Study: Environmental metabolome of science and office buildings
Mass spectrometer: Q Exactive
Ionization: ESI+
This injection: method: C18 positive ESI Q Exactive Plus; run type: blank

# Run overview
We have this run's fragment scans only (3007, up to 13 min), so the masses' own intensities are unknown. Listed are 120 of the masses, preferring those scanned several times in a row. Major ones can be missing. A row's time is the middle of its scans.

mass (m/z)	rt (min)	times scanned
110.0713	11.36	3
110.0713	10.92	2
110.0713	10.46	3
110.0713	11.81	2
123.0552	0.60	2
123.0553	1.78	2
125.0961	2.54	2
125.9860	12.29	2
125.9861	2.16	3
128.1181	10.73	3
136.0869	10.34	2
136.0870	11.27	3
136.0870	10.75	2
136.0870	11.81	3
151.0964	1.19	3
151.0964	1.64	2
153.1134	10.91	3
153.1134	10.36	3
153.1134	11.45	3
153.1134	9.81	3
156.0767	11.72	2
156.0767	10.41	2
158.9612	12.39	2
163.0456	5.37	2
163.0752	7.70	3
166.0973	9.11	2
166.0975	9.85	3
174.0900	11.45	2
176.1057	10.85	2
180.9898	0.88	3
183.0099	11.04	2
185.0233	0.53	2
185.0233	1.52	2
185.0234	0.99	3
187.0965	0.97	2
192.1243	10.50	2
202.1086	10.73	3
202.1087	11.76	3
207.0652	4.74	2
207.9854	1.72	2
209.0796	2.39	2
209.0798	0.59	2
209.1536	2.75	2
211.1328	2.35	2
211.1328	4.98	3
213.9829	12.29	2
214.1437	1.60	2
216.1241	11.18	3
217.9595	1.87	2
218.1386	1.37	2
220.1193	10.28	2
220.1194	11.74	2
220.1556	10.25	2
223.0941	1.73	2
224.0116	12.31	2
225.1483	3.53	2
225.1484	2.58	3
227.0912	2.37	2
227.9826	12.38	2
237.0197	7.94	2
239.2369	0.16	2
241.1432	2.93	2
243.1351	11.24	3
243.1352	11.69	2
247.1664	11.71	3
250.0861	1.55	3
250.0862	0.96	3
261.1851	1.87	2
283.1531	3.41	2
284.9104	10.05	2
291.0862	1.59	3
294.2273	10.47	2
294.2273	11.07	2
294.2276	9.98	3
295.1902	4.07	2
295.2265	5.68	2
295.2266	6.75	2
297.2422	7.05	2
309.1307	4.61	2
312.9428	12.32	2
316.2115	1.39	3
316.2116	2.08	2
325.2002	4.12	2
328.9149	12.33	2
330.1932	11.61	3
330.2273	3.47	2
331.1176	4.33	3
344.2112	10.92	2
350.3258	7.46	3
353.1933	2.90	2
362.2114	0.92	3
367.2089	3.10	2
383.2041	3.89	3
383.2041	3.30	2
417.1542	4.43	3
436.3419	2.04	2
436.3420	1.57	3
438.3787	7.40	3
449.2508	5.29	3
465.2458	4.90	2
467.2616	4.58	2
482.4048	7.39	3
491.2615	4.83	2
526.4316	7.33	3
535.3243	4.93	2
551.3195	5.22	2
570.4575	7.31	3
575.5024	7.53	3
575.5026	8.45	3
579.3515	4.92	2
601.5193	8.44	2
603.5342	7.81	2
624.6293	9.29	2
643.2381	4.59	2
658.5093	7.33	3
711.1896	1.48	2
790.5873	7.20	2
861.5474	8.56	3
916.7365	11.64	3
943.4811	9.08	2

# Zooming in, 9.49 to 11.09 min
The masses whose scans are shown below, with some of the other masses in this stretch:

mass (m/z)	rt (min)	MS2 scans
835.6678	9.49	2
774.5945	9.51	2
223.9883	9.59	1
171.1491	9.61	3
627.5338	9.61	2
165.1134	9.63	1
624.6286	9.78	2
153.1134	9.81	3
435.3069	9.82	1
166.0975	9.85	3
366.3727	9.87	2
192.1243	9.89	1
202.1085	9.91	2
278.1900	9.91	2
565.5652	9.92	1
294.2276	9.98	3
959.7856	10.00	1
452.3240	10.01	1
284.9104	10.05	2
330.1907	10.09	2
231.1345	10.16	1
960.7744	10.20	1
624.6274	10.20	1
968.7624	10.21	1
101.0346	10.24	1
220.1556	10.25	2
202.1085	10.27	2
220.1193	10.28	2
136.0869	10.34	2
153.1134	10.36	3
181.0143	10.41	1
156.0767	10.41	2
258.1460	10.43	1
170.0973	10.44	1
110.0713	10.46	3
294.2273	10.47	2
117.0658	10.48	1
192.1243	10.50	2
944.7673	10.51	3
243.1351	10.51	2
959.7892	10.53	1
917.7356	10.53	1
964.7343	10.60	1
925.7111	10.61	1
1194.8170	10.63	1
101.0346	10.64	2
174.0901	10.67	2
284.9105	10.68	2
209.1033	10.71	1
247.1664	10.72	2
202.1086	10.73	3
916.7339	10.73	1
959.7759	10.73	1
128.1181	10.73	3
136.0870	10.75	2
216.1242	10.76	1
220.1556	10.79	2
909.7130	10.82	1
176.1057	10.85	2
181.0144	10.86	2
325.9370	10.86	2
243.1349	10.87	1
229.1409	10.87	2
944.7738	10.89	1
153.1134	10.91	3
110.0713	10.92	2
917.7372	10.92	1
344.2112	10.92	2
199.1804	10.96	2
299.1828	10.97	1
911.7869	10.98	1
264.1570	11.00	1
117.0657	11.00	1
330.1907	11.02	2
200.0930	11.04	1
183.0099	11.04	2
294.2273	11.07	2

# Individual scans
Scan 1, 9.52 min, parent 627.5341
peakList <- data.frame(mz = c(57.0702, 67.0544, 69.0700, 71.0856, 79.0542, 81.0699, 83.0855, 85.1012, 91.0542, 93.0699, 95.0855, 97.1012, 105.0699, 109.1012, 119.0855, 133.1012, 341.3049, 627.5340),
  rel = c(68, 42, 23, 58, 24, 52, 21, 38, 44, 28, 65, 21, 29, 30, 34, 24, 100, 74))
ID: Best ion formula, uncertain: C41H71O4+. Confidence 0.51.
Fragment ions: 57.0702 C4H9+; 67.0544 C5H7+; 69.0700 C5H9+; 71.0856 C5H11+; 79.0542 C6H7+; 81.0699 C6H9+; 83.0855 C6H11+; 85.1012 C6H13+; 91.0542 C7H7+; 93.0699 C7H9+; 95.0855 C7H11+; 97.1012 C7H13+; 105.0699 C8H9+; 109.1012 C8H13+; 119.0855 C9H11+; 133.1012 C10H13+; 341.3049 C21H41O3+; 627.5340 precursor

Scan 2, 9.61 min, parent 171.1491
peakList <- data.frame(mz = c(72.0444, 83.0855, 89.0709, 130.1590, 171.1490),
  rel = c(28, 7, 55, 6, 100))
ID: [M+H]+ of C9H18N2O; best candidate, uncertain: 3-Cyclohexyl-1,1-dimethylurea, CN(C)C(=O)NC1CCCCC1. Confidence 0.53.
Fragment ions: 72.0444 C3H6NO+ (loss of C6H13N); 83.0855 C6H11+ (loss of C3H8N2O); 89.0709 C3H9N2O+ (loss of C6H10); 171.1490 precursor
Ranked candidates for C9H18N2O [M+H]+: 3-Cyclohexyl-1,1-dimethylurea, CN(C)C(=O)NC1CCCCC1 0.53; something else 0.47

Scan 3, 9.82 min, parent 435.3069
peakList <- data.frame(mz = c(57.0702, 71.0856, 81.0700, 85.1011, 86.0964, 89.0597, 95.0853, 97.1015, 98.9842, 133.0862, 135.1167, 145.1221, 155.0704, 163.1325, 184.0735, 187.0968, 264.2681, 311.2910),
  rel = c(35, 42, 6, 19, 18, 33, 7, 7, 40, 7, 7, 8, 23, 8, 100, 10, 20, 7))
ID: Small ions: 163.1325 C8H19O3+, 155.0704 C8H11O3+, 145.1221 C8H17O2+, 135.1167 C10H15+, 133.0862 C6H13O3+, 97.1015 C7H13+, 95.0853 C7H11+, 89.0597 C4H9O2+, 86.0964 C5H12N+, 85.1011 C6H13+, 81.0700 C6H9+, 71.0856 C5H11+, 57.0702 C4H9+. Commonly read as 89.0597 (polyethylene glycol unit), though other structures fit. Formula: undetermined. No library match.

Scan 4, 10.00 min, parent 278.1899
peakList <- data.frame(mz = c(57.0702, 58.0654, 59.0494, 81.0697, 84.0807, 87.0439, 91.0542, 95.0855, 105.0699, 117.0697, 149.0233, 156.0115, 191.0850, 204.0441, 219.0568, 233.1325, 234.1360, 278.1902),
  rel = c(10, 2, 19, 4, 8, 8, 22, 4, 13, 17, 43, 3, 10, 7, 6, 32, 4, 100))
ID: The ion is C20H24N+. Confidence 1.00. Likely class: Dibenzocycloheptenes.
Fragment ions: 57.0702 C4H9+; 58.0654 C3H8N+; 81.0697 C6H9+; 84.0807 C5H10N+; 91.0542 C7H7+; 95.0855 C7H11+; 105.0699 C8H9+; 117.0697 C9H9+; 191.0850 C15H11+ (loss of C5H13N); 233.1325 C18H17+ (loss of C2H7N); 278.1902 precursor

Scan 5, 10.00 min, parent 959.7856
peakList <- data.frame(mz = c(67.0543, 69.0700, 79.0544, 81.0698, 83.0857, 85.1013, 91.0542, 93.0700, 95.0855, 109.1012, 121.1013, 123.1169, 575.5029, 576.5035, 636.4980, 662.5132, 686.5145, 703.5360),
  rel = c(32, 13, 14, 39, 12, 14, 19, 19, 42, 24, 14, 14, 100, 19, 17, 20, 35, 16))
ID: Small ions: 123.1169 C9H15+, 109.1012 C8H13+, 95.0855 C7H11+, 93.0700 C7H9+, 91.0542 C7H7+, 85.1013 C6H13+, 83.0857 C6H11+, 81.0698 C6H9+, 79.0544 C6H7+, 69.0700 C5H9+, 67.0543 C5H7+. Commonly read as 91.0542 (benzyl or tropylium), though other structures fit. Formula: undetermined. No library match.

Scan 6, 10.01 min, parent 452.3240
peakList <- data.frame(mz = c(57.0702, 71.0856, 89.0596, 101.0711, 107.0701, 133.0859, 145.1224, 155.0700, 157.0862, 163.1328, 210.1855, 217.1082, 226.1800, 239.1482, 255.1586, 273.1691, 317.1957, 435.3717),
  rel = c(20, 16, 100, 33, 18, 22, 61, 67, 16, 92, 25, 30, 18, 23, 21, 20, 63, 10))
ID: The ion is C22H46NO8+. Confidence 1.00.
Fragment ions: 57.0702 C4H9+; 71.0856 C5H11+; 89.0596 C4H9O2+; 107.0701 C4H11O3+; 133.0859 C6H13O3+; 145.1224 C8H17O2+; 155.0700 C8H11O3+; 157.0862 C8H13O3+; 163.1328 C8H19O3+; 210.1855 C13H24NO+; 226.1800 C13H24NO2+; 239.1482 C10H23O6+

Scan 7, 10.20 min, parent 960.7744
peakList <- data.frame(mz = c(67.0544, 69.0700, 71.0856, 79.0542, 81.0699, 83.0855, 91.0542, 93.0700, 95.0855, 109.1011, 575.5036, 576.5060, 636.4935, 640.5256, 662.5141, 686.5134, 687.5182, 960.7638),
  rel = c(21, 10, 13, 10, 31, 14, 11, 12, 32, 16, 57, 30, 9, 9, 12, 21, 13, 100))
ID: Small ions: 109.1011 C8H13+, 95.0855 C7H11+, 93.0700 C7H9+, 91.0542 C7H7+, 83.0855 C6H11+, 81.0699 C6H9+, 79.0542 C6H7+, 71.0856 C5H11+, 69.0700 C5H9+, 67.0544 C5H7+. Commonly read as 91.0542 (benzyl or tropylium), though other structures fit. Formula: undetermined. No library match.

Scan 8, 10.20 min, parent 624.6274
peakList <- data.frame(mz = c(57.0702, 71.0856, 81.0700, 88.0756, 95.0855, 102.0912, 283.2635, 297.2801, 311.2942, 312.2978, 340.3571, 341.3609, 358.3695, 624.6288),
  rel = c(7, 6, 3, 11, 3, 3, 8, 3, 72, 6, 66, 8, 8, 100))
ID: [M+H]+ of C40H81NO3; a weak lead is 2-[2-hydroxyethyl(octadecyl)amino]ethyl octadecanoate, CCCCCCCCCCCCCCCCCCN(CCO)CCOC(=O)CCCCCCCCCCCCCCCCC or something close to it. Confidence 0.70.
Fragment ions: 57.0702 C4H9+; 71.0856 C5H11+; 88.0756 C4H10NO+; 102.0912 C5H12NO+; 283.2635 C18H35O2+; 311.2942 C20H39O2+; 340.3571 C22H46NO+; 624.6288 precursor

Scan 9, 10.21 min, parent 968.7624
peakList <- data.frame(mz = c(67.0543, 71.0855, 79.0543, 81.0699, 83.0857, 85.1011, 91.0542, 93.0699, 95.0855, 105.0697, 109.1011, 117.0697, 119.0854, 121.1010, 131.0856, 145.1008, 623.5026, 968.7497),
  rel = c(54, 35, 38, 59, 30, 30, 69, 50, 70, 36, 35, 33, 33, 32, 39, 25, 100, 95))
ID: Small ions: 145.1008 C11H13+, 131.0856 C10H11+, 119.0854 C9H11+, 117.0697 C9H9+, 109.1011 C8H13+, 105.0697 C8H9+, 95.0855 C7H11+, 93.0699 C7H9+, 91.0542 C7H7+, 85.1011 C6H13+, 83.0857 C6H11+, 81.0699 C6H9+, 79.0543 C6H7+, 71.0855 C5H11+, 67.0543 C5H7+. Commonly read as 91.0542 (benzyl or tropylium), though other structures fit. Formula: undetermined. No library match.

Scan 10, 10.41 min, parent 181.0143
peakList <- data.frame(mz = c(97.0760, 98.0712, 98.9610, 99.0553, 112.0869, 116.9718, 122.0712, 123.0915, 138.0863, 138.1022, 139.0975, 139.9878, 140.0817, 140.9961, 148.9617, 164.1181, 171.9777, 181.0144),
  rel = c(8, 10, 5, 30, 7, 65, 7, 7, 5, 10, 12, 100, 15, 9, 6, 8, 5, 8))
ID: Probably not a sample metabolite as such: nickel adduct ion, NiC6H9N3+. Confidence 0.73.

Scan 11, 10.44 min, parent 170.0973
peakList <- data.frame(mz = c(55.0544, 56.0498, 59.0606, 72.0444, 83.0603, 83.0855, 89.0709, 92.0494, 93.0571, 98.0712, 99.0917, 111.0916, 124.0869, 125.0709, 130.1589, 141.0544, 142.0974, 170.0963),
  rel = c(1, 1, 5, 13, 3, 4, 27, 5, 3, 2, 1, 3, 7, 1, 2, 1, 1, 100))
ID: Best ion formula, uncertain: C12H12N+.

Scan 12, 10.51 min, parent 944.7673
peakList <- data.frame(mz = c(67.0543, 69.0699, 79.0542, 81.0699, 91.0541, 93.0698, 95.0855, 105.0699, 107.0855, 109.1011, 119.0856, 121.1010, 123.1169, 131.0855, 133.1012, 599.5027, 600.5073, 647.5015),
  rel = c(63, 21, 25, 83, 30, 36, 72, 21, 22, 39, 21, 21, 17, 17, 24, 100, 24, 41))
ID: triacylglycerol; TG 58:10; C61H98O6; [M+NH4]+.
Fragment ions: 67.0543 C5H7+; 69.0699 C5H9+; 79.0542 C6H7+; 81.0699 C6H9+; 91.0541 C7H7+; 93.0698 C7H9+; 95.0855 C7H11+; 105.0699 C8H9+; 107.0855 C8H11+; 109.1011 C8H13+; 119.0856 C9H11+; 123.1169 C9H15+; 131.0855 C10H11+; 133.1012 C10H13+; 599.5027 C39H67O4+; 647.5015 C43H67O4+

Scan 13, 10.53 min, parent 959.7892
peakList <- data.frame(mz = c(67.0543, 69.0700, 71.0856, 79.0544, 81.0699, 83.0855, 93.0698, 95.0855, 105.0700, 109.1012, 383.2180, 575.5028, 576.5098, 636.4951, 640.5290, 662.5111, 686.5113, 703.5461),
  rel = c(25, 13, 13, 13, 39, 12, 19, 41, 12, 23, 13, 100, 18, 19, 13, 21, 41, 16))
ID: Small ions: 109.1012 C8H13+, 105.0700 C8H9+, 95.0855 C7H11+, 93.0698 C7H9+, 83.0855 C6H11+, 81.0699 C6H9+, 79.0544 C6H7+, 71.0856 C5H11+, 69.0700 C5H9+, 67.0543 C5H7+. Formula: undetermined. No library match.

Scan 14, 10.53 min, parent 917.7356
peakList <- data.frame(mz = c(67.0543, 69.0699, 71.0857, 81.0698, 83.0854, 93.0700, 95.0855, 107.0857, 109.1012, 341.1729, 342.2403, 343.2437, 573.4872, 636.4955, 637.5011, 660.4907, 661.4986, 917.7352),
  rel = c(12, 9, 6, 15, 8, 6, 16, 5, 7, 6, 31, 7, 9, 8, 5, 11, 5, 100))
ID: Best ion formula, uncertain: C57H99NNaO6+. What was isolated is the M+1 isotope of that ion. Confidence 0.54.

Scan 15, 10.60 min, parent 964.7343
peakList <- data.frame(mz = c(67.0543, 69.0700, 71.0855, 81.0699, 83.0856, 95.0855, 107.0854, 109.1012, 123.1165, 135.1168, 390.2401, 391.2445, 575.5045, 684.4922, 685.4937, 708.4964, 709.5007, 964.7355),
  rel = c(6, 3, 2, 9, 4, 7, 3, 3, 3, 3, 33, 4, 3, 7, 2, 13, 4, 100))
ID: Small ions: 135.1168 C10H15+, 123.1165 C9H15+, 109.1012 C8H13+, 107.0854 C8H11+, 95.0855 C7H11+, 83.0856 C6H11+, 81.0699 C6H9+, 71.0855 C5H11+, 69.0700 C5H9+, 67.0543 C5H7+. Formula: undetermined. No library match.

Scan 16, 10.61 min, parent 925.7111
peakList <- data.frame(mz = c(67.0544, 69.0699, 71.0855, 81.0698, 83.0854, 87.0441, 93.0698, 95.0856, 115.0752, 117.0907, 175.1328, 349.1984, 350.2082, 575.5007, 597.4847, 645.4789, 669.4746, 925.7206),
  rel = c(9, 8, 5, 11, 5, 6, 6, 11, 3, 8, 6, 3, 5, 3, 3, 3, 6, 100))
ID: Small ions: 117.0907 C6H13O2+, 115.0752 C6H11O2+, 95.0856 C7H11+, 93.0698 C7H9+, 87.0441 C4H7O2+, 83.0854 C6H11+, 81.0698 C6H9+, 71.0855 C5H11+, 69.0699 C5H9+, 67.0544 C5H7+. Formula: undetermined. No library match.

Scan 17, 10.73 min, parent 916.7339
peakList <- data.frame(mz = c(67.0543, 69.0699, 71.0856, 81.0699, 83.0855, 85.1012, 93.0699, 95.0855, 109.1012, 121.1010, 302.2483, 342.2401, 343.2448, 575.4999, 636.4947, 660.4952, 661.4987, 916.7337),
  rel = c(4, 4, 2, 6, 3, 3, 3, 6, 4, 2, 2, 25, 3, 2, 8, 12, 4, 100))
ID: Best ion formula, uncertain: C57H99NNaO6+. Confidence 0.77.
Fragment ions: 67.0543 C5H7+; 69.0699 C5H9+; 71.0856 C5H11+; 81.0699 C6H9+; 83.0855 C6H11+; 85.1012 C6H13+; 93.0699 C7H9+; 95.0855 C7H11+; 109.1012 C8H13+; 302.2483 C20H32NO+; 342.2401 C20H33NNaO2+; 575.4999 C35H68NaO4+; 636.4947 C39H67NNaO4+; 660.4952 C41H67NNaO4+; 916.7337 precursor

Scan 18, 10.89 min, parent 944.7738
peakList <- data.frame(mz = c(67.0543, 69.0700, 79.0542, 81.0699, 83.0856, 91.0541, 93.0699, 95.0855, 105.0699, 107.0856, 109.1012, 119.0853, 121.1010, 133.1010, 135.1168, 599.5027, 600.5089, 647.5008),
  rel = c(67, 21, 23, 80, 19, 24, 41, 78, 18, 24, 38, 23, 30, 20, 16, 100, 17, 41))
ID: triacylglycerol; TG 58:10; C61H98O6; [M+NH4]+.
Fragment ions: 67.0543 C5H7+; 69.0700 C5H9+; 79.0542 C6H7+; 81.0699 C6H9+; 83.0856 C6H11+; 91.0541 C7H7+; 93.0699 C7H9+; 95.0855 C7H11+; 105.0699 C8H9+; 107.0856 C8H11+; 109.1012 C8H13+; 119.0853 C9H11+; 133.1010 C10H13+; 135.1168 C10H15+; 599.5027 C39H67O4+; 647.5008 C43H67O4+

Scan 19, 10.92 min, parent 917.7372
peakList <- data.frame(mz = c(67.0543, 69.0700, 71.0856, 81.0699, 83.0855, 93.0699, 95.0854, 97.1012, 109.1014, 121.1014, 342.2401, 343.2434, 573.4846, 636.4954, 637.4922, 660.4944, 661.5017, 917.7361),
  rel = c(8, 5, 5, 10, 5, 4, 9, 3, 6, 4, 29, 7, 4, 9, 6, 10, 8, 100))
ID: Best ion formula, uncertain: C57H99NNaO6+. What was isolated is the M+1 isotope of that ion. Confidence 0.69.

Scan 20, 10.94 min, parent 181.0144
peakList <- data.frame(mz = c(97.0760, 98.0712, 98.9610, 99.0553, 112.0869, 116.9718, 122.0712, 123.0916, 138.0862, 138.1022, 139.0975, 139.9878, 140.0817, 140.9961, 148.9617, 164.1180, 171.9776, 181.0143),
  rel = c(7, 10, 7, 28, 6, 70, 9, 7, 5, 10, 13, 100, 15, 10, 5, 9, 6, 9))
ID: Probably not a sample metabolite as such: nickel adduct ion, NiC6H9N3+. Confidence 0.73.

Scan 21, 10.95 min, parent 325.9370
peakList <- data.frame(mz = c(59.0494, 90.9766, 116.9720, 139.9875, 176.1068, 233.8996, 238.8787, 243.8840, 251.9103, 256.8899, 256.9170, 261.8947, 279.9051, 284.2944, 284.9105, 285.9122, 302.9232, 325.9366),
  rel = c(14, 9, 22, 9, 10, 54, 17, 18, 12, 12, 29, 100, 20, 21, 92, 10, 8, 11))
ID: Likely inorganic or metal-containing ion. Confidence 0.80.

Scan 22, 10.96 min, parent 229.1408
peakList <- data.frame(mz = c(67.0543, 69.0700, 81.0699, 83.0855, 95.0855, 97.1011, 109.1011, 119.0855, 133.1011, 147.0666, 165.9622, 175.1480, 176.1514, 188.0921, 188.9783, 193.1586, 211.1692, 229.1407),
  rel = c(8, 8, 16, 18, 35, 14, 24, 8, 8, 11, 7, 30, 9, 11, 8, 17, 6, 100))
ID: Formula: undetermined. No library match.

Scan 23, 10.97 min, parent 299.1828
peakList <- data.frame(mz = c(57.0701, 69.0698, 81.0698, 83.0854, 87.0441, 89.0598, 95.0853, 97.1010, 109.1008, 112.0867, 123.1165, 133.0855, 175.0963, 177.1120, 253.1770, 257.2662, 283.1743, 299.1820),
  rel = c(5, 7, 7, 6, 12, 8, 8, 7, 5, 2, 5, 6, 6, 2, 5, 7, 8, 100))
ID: Ion C14H28NaO5+, likely [M+Na]+ of C14H28O5; structure open. This ion alone may not settle the call. Confidence 0.78.
Fragment ions: 57.0701 C4H9+; 69.0698 C5H9+; 81.0698 C6H9+; 83.0854 C6H11+; 87.0441 C4H7O2+; 89.0598 C4H9O2+; 95.0853 C7H11+; 97.1010 C7H13+; 109.1008 C8H13+; 123.1165 C9H15+; 133.0855 C6H13O3+; 175.0963 C8H15O4+; 177.1120 C8H17O4+; 253.1770 C13H26NaO3+ (loss of CH2O2); 299.1820 precursor

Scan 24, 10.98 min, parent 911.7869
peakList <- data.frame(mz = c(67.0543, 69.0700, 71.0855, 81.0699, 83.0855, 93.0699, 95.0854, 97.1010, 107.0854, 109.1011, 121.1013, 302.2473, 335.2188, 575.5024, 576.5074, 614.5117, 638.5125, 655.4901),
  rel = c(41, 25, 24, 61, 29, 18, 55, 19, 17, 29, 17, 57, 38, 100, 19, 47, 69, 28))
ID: Small ions: 109.1011 C8H13+, 107.0854 C8H11+, 97.1010 C7H13+, 95.0854 C7H11+, 93.0699 C7H9+, 83.0855 C6H11+, 81.0699 C6H9+, 71.0855 C5H11+, 69.0700 C5H9+, 67.0543 C5H7+. Formula: undetermined. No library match.

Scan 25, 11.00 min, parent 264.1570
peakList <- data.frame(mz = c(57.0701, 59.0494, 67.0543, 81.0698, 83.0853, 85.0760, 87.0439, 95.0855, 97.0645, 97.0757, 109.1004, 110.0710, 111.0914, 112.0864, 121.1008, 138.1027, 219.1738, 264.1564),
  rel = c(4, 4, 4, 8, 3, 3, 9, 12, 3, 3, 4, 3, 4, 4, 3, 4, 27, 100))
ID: Small ions: 112.0864 C5H10N3+, 111.0914 C6H11N2+, 97.0757 C5H9N2+, 97.0645 C6H9O+, 95.0855 C7H11+, 87.0439 C4H7O2+, 85.0760 C4H9N2+, 83.0853 C6H11+, 81.0698 C6H9+, 67.0543 C5H7+, 59.0494 C3H7O+, 57.0701 C4H9+. Formula: undetermined. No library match.

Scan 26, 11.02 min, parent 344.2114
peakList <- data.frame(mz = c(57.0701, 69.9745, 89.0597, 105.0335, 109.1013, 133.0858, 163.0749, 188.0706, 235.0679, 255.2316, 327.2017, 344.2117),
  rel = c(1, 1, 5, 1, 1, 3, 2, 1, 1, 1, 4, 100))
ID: Small ions: 133.0858 C6H13O3+, 109.1013 C8H13+, 89.0597 C4H9O2+, 57.0701 C4H9+. Commonly read as 133.0858 (polyethylene glycol unit), 89.0597 (polyethylene glycol unit), though other structures fit. Formula: undetermined. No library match.

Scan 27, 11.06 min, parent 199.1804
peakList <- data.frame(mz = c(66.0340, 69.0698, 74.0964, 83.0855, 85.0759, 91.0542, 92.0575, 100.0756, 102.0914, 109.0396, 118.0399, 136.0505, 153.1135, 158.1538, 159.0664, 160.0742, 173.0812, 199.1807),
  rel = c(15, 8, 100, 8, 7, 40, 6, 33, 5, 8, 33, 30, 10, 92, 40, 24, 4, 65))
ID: Best ion formula, uncertain: C11H23N2O+. This ion alone may not settle the call. Confidence 0.84.
Fragment ions: 66.0340 C4H4N+; 69.0698 C5H9+; 74.0964 C4H12N+; 83.0855 C6H11+; 85.0759 C4H9N2+; 91.0542 C7H7+; 100.0756 C5H10NO+ (loss of C6H13N); 102.0914 C5H12NO+ (loss of C6H11N); 158.1538 C9H20NO+ (loss of C2H3N); 199.1807 precursor

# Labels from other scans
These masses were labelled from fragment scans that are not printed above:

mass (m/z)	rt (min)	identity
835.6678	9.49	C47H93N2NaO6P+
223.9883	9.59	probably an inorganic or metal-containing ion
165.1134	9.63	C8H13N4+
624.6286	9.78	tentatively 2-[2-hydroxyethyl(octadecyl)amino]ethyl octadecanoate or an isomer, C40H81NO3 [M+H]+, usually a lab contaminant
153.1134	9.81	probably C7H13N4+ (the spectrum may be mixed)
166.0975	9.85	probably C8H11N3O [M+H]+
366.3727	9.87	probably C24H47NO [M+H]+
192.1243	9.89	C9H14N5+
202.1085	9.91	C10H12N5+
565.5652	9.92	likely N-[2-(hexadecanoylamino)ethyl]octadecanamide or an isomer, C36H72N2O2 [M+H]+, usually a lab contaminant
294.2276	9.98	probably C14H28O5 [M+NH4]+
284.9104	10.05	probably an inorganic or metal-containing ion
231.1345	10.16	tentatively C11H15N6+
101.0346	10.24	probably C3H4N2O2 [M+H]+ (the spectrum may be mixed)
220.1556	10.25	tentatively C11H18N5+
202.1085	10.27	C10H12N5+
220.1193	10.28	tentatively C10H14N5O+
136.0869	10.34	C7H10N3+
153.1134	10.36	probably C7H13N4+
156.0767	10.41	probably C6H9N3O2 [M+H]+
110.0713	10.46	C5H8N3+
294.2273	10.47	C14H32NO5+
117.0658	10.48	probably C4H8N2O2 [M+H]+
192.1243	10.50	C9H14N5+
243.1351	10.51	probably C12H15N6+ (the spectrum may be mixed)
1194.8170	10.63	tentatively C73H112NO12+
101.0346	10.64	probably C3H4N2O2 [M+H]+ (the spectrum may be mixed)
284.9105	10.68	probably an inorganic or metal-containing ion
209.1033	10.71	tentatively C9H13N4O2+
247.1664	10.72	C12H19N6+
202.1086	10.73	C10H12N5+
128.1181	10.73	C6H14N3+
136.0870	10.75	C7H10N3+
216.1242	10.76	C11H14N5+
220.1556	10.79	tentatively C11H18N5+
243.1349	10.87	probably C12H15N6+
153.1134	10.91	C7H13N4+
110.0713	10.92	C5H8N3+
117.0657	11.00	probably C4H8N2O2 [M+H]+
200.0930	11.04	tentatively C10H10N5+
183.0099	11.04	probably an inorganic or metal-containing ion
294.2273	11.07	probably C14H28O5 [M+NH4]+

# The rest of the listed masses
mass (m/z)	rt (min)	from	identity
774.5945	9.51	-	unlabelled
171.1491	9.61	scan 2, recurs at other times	tentatively 3-Cyclohexyl-1,1-dimethylurea, C9H18N2O [M+H]+ (perhaps background, or a peak's tail)
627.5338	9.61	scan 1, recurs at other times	tentatively C41H71O4+ (perhaps background, or a peak's tail)
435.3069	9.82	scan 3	unlabelled
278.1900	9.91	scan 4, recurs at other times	C20H24N+ (perhaps background, or a peak's tail)
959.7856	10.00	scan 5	unlabelled
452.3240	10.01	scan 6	C22H46NO8+
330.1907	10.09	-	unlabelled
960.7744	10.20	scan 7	unlabelled
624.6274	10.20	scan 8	tentatively 2-[2-hydroxyethyl(octadecyl)amino]ethyl octadecanoate or an isomer, C40H81NO3 [M+H]+, usually a lab contaminant
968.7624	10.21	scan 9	unlabelled
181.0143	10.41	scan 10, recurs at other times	probably a nickel adduct ion (perhaps background, or a peak's tail)
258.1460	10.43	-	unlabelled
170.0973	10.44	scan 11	tentatively C12H12N+
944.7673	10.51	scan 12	TG 58:10, C61H98O6 [M+NH4]+
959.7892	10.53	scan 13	unlabelled
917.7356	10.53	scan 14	perhaps an isotope peak of C57H99NNaO6+
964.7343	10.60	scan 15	unlabelled
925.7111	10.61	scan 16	unlabelled
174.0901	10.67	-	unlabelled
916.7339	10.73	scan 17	tentatively C57H99NNaO6+
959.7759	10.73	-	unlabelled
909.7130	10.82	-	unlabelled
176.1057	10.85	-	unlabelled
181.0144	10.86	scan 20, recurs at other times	probably a nickel adduct ion (perhaps background, or a peak's tail)
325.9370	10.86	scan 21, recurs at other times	probably an inorganic or metal-containing ion (perhaps background, or a peak's tail)
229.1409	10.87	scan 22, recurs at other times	unlabelled (perhaps background, or a peak's tail)
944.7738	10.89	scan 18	TG 58:10, C61H98O6 [M+NH4]+
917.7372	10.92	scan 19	perhaps an isotope peak of C57H99NNaO6+
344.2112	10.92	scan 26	unlabelled
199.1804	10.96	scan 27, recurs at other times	tentatively C11H23N2O+ (perhaps background, or a peak's tail)
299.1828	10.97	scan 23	probably C14H28O5 [M+Na]+
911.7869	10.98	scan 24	unlabelled
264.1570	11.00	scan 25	unlabelled
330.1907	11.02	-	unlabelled